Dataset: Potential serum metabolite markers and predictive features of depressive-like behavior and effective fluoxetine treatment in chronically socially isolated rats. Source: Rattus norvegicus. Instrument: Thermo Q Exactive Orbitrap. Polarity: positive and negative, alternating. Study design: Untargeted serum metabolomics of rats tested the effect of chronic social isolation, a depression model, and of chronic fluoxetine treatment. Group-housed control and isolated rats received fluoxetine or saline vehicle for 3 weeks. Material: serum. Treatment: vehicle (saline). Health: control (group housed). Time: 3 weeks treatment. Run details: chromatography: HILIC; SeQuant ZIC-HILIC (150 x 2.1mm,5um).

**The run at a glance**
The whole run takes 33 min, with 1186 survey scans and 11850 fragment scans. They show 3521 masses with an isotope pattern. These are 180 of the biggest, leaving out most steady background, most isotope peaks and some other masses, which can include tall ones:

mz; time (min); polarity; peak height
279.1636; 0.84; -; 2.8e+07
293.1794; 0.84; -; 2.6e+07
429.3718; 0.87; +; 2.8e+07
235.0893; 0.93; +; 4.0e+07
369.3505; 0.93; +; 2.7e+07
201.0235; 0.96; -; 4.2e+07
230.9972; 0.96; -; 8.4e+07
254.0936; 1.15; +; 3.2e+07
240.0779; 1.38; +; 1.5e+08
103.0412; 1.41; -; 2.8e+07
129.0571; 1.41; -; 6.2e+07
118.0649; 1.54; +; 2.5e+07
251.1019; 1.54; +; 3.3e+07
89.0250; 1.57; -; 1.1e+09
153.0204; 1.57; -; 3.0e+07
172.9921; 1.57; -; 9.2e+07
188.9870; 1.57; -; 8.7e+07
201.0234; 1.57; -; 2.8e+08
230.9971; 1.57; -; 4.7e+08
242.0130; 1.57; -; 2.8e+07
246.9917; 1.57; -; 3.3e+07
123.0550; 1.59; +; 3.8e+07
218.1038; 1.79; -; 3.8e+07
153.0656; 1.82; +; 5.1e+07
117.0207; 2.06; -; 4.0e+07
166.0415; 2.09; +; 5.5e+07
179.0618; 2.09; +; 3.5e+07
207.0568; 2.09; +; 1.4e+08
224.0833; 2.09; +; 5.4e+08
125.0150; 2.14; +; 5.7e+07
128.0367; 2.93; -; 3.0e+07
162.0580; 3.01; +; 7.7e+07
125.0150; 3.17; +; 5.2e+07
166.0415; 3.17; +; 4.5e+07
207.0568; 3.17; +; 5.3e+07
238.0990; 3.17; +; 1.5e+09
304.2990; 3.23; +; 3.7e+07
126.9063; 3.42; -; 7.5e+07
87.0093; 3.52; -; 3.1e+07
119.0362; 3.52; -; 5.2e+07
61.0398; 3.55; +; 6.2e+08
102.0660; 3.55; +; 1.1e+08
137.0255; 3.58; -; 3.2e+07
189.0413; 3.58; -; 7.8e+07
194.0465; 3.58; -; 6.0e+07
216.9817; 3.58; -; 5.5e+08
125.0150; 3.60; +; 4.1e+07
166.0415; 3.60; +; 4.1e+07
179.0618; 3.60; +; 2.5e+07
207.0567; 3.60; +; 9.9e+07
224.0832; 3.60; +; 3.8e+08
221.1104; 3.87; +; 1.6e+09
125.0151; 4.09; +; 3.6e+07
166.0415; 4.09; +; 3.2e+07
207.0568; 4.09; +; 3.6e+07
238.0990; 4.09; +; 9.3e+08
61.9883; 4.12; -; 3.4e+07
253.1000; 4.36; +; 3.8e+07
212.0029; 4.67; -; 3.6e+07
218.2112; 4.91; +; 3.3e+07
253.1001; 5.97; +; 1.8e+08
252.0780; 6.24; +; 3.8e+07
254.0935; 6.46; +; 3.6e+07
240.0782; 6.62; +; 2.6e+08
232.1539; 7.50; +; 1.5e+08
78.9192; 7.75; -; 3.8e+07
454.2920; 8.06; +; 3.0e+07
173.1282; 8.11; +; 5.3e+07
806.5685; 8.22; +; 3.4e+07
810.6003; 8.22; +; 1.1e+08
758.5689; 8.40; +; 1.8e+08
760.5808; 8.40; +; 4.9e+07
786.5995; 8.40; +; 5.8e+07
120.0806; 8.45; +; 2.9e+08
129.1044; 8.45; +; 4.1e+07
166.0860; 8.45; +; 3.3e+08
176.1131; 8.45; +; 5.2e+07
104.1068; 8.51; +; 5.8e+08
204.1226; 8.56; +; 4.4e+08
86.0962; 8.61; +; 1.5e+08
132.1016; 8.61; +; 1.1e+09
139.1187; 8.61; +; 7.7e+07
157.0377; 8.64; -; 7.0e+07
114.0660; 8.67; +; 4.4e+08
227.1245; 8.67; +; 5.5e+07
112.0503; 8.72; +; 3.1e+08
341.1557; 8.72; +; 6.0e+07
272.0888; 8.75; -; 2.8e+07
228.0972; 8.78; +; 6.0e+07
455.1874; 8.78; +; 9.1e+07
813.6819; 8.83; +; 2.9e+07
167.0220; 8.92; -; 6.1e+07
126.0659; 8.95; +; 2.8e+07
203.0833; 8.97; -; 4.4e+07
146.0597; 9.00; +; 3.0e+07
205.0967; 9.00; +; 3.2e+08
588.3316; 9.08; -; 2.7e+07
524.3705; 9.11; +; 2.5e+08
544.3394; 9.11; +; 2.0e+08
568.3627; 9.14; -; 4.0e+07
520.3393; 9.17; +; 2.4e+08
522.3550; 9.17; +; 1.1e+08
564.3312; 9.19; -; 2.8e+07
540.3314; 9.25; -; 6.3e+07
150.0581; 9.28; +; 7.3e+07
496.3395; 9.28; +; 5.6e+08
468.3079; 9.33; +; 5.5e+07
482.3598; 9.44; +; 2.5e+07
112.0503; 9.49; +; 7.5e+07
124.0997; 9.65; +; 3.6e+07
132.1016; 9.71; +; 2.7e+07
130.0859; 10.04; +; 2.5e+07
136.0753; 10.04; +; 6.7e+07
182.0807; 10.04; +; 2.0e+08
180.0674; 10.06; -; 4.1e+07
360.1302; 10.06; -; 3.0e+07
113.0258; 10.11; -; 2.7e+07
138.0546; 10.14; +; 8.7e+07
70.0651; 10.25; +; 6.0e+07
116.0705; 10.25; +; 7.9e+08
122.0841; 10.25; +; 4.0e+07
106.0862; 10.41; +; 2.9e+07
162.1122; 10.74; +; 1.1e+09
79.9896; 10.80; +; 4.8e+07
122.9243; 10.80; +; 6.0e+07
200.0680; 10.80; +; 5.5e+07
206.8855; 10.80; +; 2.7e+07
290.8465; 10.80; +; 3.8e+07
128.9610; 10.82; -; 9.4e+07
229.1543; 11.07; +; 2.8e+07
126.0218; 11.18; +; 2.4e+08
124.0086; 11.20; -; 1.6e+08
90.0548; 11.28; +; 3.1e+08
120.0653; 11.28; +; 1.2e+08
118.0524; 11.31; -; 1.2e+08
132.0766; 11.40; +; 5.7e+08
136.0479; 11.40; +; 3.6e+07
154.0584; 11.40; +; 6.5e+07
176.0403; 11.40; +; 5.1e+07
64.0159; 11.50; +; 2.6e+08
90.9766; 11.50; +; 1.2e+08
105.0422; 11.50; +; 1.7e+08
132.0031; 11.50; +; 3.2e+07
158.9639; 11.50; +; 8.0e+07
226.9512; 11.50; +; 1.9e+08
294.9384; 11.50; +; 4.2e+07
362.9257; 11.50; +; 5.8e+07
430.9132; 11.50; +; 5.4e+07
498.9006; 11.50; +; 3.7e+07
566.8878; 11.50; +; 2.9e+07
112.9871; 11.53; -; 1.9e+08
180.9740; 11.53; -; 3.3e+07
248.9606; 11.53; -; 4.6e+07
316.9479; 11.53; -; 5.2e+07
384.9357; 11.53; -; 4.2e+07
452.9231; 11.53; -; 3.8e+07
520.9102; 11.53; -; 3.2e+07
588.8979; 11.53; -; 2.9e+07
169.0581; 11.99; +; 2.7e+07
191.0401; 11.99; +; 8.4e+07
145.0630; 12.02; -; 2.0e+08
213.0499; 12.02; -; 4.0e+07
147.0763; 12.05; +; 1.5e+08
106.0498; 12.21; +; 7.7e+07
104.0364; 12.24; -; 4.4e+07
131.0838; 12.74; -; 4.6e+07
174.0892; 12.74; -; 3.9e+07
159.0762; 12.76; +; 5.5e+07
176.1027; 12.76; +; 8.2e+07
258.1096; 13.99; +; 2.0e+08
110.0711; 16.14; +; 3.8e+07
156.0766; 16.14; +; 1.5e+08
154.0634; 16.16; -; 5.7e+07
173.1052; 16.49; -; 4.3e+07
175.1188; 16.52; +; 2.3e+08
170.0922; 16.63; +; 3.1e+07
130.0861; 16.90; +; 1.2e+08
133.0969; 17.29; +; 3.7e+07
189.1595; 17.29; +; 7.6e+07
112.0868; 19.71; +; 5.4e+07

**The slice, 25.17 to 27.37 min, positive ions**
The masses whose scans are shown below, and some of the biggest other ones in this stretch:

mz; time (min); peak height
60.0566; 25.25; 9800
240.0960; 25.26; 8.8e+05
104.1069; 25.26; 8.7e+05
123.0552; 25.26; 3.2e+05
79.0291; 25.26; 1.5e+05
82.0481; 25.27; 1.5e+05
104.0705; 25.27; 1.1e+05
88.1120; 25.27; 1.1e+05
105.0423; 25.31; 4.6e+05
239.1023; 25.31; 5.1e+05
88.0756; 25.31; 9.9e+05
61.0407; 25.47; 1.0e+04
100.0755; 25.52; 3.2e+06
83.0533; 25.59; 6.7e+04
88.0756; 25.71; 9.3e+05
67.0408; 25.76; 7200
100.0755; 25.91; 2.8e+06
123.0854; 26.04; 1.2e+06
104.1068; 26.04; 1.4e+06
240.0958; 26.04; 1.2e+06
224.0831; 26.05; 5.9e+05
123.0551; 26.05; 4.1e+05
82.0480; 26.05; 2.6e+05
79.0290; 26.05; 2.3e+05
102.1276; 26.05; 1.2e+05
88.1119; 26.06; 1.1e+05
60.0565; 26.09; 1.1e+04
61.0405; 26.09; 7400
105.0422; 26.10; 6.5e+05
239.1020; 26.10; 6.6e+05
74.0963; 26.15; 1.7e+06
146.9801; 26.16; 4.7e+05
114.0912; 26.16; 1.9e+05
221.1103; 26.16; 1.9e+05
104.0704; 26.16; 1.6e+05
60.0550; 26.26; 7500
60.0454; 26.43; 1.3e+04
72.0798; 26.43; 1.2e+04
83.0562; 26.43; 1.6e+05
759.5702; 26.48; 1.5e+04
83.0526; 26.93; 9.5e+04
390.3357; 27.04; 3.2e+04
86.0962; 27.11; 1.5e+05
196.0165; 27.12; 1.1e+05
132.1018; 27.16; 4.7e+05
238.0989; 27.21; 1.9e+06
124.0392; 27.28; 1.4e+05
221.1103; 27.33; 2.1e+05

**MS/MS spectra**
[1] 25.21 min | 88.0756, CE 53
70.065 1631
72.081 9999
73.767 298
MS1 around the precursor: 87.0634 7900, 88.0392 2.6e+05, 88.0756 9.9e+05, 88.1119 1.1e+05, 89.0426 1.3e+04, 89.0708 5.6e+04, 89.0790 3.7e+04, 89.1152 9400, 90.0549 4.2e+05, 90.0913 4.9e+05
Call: Ion C4H10NO+, likely [M+H]+ of C4H9NO; structure open.

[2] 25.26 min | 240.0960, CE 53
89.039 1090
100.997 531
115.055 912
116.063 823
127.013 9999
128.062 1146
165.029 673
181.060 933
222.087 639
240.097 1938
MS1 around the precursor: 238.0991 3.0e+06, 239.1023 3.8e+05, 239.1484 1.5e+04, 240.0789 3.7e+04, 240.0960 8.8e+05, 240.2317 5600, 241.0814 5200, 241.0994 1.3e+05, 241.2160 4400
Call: Ion formula C13H17ClNO+; adduct and structure open. What was isolated is the M+2 isotope of that ion.

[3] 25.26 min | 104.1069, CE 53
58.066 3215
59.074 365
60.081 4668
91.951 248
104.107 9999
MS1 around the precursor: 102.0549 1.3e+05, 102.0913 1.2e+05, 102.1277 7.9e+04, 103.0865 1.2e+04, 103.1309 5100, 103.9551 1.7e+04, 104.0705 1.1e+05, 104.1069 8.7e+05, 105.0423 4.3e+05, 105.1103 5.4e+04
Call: Tentatively Choline, C[N+](C)(C)CCO (C5H14NO, [M]+). (p = 0.67). Class: Organonitrogen compounds.
Structure candidates for C5H14NO [M]+, most likely first:
- 0.67 Choline, C[N+](C)(C)CCO
- 0.33 other
Peak assignments:
- 58.066 = C3H8N+ (loss of C2H6O)
- 60.081 = C3H10N+ (loss of C2H4O)
- 104.107 = C5H14NO+ (precursor)

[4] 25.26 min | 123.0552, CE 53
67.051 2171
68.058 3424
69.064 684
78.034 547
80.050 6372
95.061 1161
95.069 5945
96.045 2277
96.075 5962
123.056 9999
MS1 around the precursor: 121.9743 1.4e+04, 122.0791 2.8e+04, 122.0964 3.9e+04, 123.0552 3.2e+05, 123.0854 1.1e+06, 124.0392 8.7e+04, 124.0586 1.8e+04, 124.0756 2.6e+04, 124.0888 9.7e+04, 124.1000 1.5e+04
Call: C6H6N2O, seen as [M+H]+; assigned to Nicotinamide, NC(=O)c1cccnc1. The spectrum may be mixed.

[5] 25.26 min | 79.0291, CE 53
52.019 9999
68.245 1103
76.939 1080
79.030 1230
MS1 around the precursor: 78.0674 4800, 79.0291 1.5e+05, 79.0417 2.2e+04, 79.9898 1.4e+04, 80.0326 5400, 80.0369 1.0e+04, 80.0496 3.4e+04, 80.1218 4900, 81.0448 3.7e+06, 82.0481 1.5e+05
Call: Ion C4H3N2+, likely [M+H]+ of C4H2N2; structure open. This scan alone may not settle the call. (p = 0.88).
Structure candidates for C4H2N2 [M+H]+, most likely first:
- 0.38 fumaronitrile, N#CC=CC#N
- 0.05 2-methylidenepropanedinitrile, C=C(C#N)C#N
- 0.57 other
Peak assignments:
- 52.019 = C3H2N+ (loss of HCN)
- 79.030 = C4H3N2+ (precursor)

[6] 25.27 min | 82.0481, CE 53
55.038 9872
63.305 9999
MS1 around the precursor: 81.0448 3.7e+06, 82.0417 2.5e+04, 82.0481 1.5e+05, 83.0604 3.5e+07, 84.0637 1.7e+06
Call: Ion formula C4H5N2+; adduct and structure open. What was isolated is the M+1 isotope of that ion.

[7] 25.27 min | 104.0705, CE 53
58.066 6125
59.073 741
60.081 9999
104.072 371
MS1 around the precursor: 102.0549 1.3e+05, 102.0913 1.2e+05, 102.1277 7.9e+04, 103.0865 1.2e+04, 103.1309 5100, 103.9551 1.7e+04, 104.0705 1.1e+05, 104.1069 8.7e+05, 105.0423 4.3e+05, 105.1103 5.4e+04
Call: Ion C4H10NO2+, likely [M+H]+ of C4H9NO2; structure open. (p = 0.74) The spectrum may be mixed.
Peak assignments:
- 58.066 = C3H8N+ (loss of CH2O2)
- 60.081 = C3H10N+ (loss of CO2)
- 104.072 = C4H10NO2+ (precursor)

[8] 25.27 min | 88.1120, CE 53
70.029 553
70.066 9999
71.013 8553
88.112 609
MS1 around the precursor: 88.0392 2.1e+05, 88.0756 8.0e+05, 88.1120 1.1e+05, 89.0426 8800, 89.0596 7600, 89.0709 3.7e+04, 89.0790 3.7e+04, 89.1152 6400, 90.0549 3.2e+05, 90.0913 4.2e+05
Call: Ion formula C5H14N+; adduct and structure open. The spectrum may be mixed.

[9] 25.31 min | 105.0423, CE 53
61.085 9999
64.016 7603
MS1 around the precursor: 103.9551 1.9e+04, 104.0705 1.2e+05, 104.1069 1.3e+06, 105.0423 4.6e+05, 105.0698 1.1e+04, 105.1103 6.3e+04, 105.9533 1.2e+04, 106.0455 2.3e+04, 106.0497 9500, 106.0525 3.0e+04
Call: Ion formula probably C4H6N2Na+. This ion alone may not settle the call.

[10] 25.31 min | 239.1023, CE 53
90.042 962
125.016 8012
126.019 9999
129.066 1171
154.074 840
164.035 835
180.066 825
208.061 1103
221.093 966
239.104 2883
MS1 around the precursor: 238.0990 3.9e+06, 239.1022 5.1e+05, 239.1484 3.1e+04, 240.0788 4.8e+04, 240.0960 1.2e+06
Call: Ion formula C13H17ClNO+; adduct and structure open. What was isolated is the M+1 isotope of that ion.

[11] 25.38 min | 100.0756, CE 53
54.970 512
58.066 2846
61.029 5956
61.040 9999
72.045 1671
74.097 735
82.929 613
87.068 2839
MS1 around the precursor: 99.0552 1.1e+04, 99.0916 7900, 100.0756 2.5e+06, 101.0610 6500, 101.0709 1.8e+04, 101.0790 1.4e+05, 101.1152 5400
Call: Ion formula C5H10NO+; adduct and structure open. Some main peaks are unassigned, so the spectrum may be mixed.

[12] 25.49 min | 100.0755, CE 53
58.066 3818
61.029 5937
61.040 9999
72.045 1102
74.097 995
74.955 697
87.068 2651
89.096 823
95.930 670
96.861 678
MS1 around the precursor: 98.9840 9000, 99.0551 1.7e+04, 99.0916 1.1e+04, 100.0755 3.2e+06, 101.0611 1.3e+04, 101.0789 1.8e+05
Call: Ion formula C5H10NO+; adduct and structure open. This scan alone may not settle the call. Some main peaks are unassigned, so the spectrum may be mixed.

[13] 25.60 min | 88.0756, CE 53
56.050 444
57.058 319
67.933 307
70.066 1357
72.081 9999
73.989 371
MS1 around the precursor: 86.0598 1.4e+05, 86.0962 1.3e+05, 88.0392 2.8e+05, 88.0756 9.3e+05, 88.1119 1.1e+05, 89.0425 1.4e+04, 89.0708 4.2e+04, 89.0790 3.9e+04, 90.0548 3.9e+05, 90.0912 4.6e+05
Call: Ion C4H10NO+, likely [M+H]+ of C4H9NO; structure open.

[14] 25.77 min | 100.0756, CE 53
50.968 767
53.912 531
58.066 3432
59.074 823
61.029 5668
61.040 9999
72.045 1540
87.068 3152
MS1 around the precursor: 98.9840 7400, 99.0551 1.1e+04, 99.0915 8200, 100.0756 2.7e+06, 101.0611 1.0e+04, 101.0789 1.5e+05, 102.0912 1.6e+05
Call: Ion formula C5H10NO+; adduct and structure open. Some main peaks are unassigned, so the spectrum may be mixed.

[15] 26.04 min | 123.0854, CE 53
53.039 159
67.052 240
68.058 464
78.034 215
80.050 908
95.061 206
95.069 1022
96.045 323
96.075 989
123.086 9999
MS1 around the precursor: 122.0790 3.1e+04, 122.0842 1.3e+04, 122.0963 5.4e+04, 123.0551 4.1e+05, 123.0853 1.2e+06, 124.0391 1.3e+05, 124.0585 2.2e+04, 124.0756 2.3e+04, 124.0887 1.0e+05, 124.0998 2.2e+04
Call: Mass differences fit HCN to 96.075. No formula scored well. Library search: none.

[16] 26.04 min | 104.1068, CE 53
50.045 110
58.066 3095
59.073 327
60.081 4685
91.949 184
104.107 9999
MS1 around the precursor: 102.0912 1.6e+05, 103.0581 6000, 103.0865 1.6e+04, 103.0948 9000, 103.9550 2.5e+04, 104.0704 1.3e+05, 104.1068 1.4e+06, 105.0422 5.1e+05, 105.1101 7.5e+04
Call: Tentatively Choline, C[N+](C)(C)CCO or a related isomer (C5H14NO, [M]+). (p = 0.62). Class: Organonitrogen compounds.
Structure candidates for C5H14NO [M]+, most likely first:
- 0.46 Choline, C[N+](C)(C)CCO
- 0.54 other
Peak assignments:
- 58.066 = C3H8N+ (loss of C2H6O)
- 60.081 = C3H10N+ (loss of C2H4O)
- 104.107 = C5H14NO+ (precursor)

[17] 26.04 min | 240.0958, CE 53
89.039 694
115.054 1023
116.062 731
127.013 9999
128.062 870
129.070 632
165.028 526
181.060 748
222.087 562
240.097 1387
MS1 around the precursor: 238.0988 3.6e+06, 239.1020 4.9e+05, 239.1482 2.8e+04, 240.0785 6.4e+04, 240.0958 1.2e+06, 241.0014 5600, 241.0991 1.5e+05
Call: Ion formula C13H17ClNO+; adduct and structure open. What was isolated is the M+2 isotope of that ion.

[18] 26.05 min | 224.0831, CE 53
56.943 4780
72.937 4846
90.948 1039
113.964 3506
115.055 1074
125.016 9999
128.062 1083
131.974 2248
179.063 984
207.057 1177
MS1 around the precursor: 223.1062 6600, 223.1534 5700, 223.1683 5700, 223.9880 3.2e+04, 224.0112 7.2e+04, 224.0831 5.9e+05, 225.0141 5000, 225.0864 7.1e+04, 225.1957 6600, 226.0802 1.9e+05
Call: Ion formula C12H15ClNO+; adduct and structure open. Some main peaks are unassigned, so the spectrum may be mixed.

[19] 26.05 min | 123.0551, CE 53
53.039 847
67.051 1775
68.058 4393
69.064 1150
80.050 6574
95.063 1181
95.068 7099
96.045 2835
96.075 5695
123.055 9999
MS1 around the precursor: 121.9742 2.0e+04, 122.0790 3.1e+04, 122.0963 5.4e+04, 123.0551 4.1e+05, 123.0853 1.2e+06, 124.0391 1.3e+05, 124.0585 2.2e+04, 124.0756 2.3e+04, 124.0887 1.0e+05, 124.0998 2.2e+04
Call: Ion formula C6H7N2O+; adduct and structure open. The spectrum may be mixed.

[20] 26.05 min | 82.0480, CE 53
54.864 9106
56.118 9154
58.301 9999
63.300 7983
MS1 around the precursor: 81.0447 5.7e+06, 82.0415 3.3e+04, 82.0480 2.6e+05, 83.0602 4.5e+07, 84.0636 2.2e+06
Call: Ion formula probably C4H5N2+. What was isolated is the M+1 isotope of that ion.

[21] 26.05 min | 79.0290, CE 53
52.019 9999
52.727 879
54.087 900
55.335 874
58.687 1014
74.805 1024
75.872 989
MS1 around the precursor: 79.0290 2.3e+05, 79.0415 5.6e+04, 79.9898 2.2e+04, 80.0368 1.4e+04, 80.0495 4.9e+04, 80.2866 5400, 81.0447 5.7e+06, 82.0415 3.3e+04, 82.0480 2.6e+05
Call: Ion formula C4H3N2+; adduct and structure open. This scan alone may not settle the call. (p = 0.93).
Structure candidates for C4H2N2 [M+H]+, most likely first:
- 0.13 fumaronitrile, N#CC=CC#N
- 0.87 other
Peak assignments:
- 52.019 = C3H2N+ (loss of HCN)

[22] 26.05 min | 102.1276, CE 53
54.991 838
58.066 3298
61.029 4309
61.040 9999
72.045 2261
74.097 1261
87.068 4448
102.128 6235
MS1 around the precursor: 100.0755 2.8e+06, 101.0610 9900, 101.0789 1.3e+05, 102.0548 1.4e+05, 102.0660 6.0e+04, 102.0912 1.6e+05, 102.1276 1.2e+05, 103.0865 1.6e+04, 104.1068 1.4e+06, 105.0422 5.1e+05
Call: Ion C6H16N+, likely [M+H]+ of C6H15N; structure open. Some main peaks are unassigned, so the spectrum may be mixed. The spectrum may be mixed.

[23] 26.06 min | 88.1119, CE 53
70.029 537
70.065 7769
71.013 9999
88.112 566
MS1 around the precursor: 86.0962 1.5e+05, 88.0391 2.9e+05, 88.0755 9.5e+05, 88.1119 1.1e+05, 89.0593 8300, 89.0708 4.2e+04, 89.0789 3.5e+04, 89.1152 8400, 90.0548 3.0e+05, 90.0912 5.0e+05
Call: Ion formula probably C5H14N+. The spectrum may be mixed.

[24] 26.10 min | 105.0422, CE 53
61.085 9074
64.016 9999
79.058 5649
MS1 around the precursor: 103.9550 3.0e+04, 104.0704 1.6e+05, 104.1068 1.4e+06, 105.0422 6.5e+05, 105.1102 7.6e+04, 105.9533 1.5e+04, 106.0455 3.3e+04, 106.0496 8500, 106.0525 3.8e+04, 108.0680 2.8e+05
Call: Ion formula C4H6N2Na+; adduct and structure open. This ion alone may not settle the call.

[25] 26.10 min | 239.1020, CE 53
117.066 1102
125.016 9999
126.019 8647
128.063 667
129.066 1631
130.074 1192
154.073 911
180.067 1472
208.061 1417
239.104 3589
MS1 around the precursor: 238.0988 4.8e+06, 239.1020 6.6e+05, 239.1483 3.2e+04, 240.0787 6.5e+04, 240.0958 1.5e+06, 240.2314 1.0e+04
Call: Ion formula C13H17ClNO+; adduct and structure open. What was isolated is the M+1 isotope of that ion.

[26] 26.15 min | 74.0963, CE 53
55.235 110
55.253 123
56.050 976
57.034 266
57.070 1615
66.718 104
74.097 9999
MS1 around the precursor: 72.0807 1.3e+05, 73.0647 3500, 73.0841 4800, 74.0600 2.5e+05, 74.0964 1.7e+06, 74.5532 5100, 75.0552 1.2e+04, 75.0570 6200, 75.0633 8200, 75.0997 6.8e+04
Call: Ion formula C4H12N+; adduct and structure open. (p = 1.00). Class: Organonitrogen compounds.
Peak assignments:
- 57.070 = C4H9+ (loss of NH3)
- 74.097 = C4H12N+ (precursor)

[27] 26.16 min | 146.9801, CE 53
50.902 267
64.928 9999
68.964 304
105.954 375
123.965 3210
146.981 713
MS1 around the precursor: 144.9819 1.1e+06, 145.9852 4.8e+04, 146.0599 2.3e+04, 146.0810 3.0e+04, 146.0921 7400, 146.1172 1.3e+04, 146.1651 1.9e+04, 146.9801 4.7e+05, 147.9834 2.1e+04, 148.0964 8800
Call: Reads as inorganic or metal-containing ion. (p = 0.80)

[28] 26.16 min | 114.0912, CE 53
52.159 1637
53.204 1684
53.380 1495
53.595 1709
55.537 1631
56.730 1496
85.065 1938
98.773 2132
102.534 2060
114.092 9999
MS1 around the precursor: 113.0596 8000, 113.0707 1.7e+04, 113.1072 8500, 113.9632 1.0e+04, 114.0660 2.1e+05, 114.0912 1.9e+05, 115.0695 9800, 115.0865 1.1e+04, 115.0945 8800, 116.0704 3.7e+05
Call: Ion formula probably C6H12NO+. This scan alone may not settle the call. The spectrum may be mixed.

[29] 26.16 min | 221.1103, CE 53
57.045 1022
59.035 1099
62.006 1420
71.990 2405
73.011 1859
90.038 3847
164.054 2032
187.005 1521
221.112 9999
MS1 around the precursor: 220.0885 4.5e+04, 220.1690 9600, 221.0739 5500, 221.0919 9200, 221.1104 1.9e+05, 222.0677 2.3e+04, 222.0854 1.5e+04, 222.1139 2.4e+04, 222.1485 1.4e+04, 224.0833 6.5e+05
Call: Ion C12H17N2S+, likely [M+H]+ of C12H16N2S; structure open. (p = 0.98). Class: Benzene and substituted derivatives.
Structure candidates for C12H16N2S [M+H]+, most likely first:
- 0.49 Xylazine, Cc1cccc(C)c1NC1=NCCCS1
- 0.51 other
Peak assignments:
- 57.045 = C2H5N2+
- 62.006 = CH4NS+
- 71.990 = C2H2NS+
- 73.011 = C3H5S+
- 90.038 = C3H8NS+
- 164.054 = C9H10NS+ (loss of C3H7N)
- 221.112 = C12H17N2S+ (precursor)

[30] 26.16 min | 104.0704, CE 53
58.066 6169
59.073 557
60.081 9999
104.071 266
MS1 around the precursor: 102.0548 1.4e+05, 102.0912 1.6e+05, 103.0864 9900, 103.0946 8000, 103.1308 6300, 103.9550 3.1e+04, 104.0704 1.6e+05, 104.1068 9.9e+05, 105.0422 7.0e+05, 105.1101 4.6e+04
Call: Ion C4H10NO2+, likely [M+H]+ of C4H9NO2; structure open. (p = 0.74) The spectrum may be mixed.
Peak assignments:
- 58.066 = C3H8N+ (loss of CH2O2)
- 60.081 = C3H10N+ (loss of CO2)
- 104.071 = C4H10NO2+ (precursor)

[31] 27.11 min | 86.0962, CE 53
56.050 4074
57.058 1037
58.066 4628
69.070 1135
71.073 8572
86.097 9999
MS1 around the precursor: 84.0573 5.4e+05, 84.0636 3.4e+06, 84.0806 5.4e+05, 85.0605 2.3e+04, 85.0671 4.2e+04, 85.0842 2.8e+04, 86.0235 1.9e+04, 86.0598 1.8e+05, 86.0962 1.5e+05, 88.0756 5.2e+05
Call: Ion formula C5H12N+; adduct and structure open. (p = 1.00). Class: Organonitrogen compounds.
Peak assignments:
- 56.050 = C3H6N+ (loss of C2H6)
- 58.066 = C3H8N+ (loss of C2H4)
- 69.070 = C5H9+ (loss of NH3)
- 86.097 = C5H12N+ (precursor)

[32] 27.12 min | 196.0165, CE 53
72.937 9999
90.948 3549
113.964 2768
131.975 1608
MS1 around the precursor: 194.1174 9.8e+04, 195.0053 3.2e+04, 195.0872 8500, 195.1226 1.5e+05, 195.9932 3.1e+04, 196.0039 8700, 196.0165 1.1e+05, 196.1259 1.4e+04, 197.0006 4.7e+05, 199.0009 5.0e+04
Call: Reads as inorganic or metal-containing ion. (p = 0.80)

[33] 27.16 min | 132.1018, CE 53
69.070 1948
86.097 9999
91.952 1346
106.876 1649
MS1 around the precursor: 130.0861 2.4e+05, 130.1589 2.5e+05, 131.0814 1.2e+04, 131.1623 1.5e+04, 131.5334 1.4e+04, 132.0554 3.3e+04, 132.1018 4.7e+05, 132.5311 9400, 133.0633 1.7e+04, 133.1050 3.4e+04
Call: Ion C6H14NO2+, likely [M+H]+ of C6H13NO2; structure open. (p = 0.91). Class: Carboxylic acids and derivatives.
Peak assignments:
- 69.070 = C5H9+ (loss of CH5NO2)
- 86.097 = C5H12N+ (loss of CH2O2)

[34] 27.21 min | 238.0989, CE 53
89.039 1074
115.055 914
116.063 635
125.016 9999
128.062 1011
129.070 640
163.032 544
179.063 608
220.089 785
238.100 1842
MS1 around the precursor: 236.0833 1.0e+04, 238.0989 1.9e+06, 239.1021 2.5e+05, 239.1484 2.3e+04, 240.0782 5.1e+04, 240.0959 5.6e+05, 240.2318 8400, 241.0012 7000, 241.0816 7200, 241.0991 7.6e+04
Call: [M+H]+, C13H16ClNO, CNC1(c2ccccc2Cl)CCCCC1=O, Ketamine [level 2]. Class: Benzenoids / Benzene and substituted derivatives.
Peak assignments:
- 89.039 = C7H5+
- 115.055 = C9H7+
- 125.016 = C7H6Cl+ chlorobenzyl
- 128.062 = C10H8+•
- 129.070 = C10H9+
- 163.032 = C10H8Cl+ (loss of C3H9NO)
- 238.100 = C13H17ClNO+ (precursor)

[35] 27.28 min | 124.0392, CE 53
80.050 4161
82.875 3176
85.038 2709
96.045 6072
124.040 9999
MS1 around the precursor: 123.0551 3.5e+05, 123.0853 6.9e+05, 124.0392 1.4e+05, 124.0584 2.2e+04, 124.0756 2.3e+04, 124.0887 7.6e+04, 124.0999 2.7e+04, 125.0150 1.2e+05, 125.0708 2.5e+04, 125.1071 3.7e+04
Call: Ion C6H6NO2+, likely [M+H]+ of C6H5NO2; structure open. (p = 0.90). Class: Pyridines and derivatives.
Structure candidates for C6H5NO2 [M+H]+, most likely first:
- 0.48 nicotinic acid, O=C(O)c1cccnc1
- 0.19 Isonicotinic acid, O=C(O)c1ccncc1
- 0.33 other
Peak assignments:
- 80.050 = C5H6N+ (loss of CO2)
- 96.045 = C5H6NO+ (loss of CO)
- 124.040 = C6H6NO2+ (precursor)

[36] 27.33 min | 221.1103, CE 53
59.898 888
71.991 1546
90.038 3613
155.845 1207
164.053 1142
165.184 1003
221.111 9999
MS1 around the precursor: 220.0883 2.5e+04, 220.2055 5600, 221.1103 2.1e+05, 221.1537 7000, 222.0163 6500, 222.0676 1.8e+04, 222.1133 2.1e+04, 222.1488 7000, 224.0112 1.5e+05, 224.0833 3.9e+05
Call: Xylazine, Cc1cccc(C)c1NC1=NCCCS1 or a close isomer (C12H16N2S, [M+H]+). (p = 0.91). Class: Benzene and substituted derivatives.
Structure candidates for C12H16N2S [M+H]+, most likely first:
- 0.45 Xylazine, Cc1cccc(C)c1NC1=NCCCS1
- 0.55 other
Peak assignments:
- 71.991 = C2H2NS+
- 90.038 = C3H8NS+
- 164.053 = C9H10NS+ (loss of C3H7N)
- 221.111 = C12H17N2S+ (precursor)

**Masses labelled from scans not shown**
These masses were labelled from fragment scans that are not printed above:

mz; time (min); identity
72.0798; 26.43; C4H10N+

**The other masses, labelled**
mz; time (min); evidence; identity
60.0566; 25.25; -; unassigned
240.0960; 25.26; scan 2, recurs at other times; perhaps an isotope peak of C13H17ClNO+ (perhaps background, or a peak's tail)
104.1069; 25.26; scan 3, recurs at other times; tentatively Choline, C5H14NO [M]+ (perhaps background, or a peak's tail)
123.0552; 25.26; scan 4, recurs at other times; likely Nicotinamide, C6H6N2O [M+H]+ (the spectrum may be mixed) (perhaps background, or a peak's tail)
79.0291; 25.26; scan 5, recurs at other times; probably C4H2N2 [M+H]+ (perhaps background, or a peak's tail)
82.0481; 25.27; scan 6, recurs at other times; perhaps an isotope peak of C4H5N2+ (perhaps background, or a peak's tail)
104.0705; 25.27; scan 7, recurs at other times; probably C4H9NO2 [M+H]+ (the spectrum may be mixed) (perhaps background, or a peak's tail)
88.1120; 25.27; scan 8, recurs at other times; probably C5H14N+ (the spectrum may be mixed) (perhaps background, or a peak's tail)
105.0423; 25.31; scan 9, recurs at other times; tentatively C4H6N2Na+ (perhaps background, or a peak's tail)
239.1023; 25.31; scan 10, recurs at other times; perhaps an isotope peak of C13H17ClNO+ (perhaps background, or a peak's tail)
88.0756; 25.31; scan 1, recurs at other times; probably C4H9NO [M+H]+ (perhaps background, or a peak's tail)
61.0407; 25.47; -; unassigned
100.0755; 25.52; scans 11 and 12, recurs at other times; probably C5H10NO+ (the spectrum may be mixed) (perhaps background, or a peak's tail)
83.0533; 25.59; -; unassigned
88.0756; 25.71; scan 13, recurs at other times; probably C4H9NO [M+H]+ (perhaps background, or a peak's tail)
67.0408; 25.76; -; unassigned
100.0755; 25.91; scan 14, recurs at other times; probably C5H10NO+ (the spectrum may be mixed) (perhaps background, or a peak's tail)
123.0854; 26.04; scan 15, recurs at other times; unassigned (perhaps background, or a peak's tail)
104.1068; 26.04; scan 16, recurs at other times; tentatively Choline or an isomer, C5H14NO [M]+ (perhaps background, or a peak's tail)
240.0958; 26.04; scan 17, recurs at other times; perhaps an isotope peak of C13H17ClNO+ (perhaps background, or a peak's tail)
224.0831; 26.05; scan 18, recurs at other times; probably C12H15ClNO+ (the spectrum may be mixed) (perhaps background, or a peak's tail)
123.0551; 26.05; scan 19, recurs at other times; probably C6H7N2O+ (the spectrum may be mixed) (perhaps background, or a peak's tail)
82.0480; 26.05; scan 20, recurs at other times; perhaps an isotope peak of C4H5N2+ (perhaps background, or a peak's tail)
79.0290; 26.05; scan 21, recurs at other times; probably C4H3N2+ (perhaps background, or a peak's tail)
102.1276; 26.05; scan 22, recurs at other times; probably C6H15N [M+H]+ (the spectrum may be mixed) (perhaps background, or a peak's tail)
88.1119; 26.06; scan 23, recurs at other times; tentatively C5H14N+ (the spectrum may be mixed) (perhaps background, or a peak's tail)
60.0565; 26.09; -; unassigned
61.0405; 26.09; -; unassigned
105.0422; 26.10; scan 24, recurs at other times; probably C4H6N2Na+ (perhaps background, or a peak's tail)
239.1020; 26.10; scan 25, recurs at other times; perhaps an isotope peak of C13H17ClNO+ (perhaps background, or a peak's tail)
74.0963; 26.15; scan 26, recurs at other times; C4H12N+ (perhaps background, or a peak's tail)
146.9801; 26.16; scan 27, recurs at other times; probably an inorganic or metal-containing ion (perhaps background, or a peak's tail)
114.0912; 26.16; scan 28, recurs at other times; tentatively C6H12NO+ (the spectrum may be mixed) (perhaps background, or a peak's tail)
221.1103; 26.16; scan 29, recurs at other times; probably C12H16N2S [M+H]+ (perhaps background, or a peak's tail)
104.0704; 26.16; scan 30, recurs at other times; probably C4H9NO2 [M+H]+ (the spectrum may be mixed) (perhaps background, or a peak's tail)
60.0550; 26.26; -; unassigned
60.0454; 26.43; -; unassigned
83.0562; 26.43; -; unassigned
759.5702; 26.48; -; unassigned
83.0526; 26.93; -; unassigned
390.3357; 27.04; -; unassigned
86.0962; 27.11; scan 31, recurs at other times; C5H12N+ (perhaps background, or a peak's tail)
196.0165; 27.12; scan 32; probably an inorganic or metal-containing ion
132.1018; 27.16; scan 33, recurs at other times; probably C6H13NO2 [M+H]+ (perhaps background, or a peak's tail)
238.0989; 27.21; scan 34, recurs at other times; putatively Ketamine, C13H16ClNO [M+H]+ (perhaps background, or a peak's tail)
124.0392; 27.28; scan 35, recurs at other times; probably C6H5NO2 [M+H]+ (perhaps background, or a peak's tail)
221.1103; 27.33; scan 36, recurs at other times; Xylazine or an isomer, C12H16N2S [M+H]+ (perhaps background, or a peak's tail)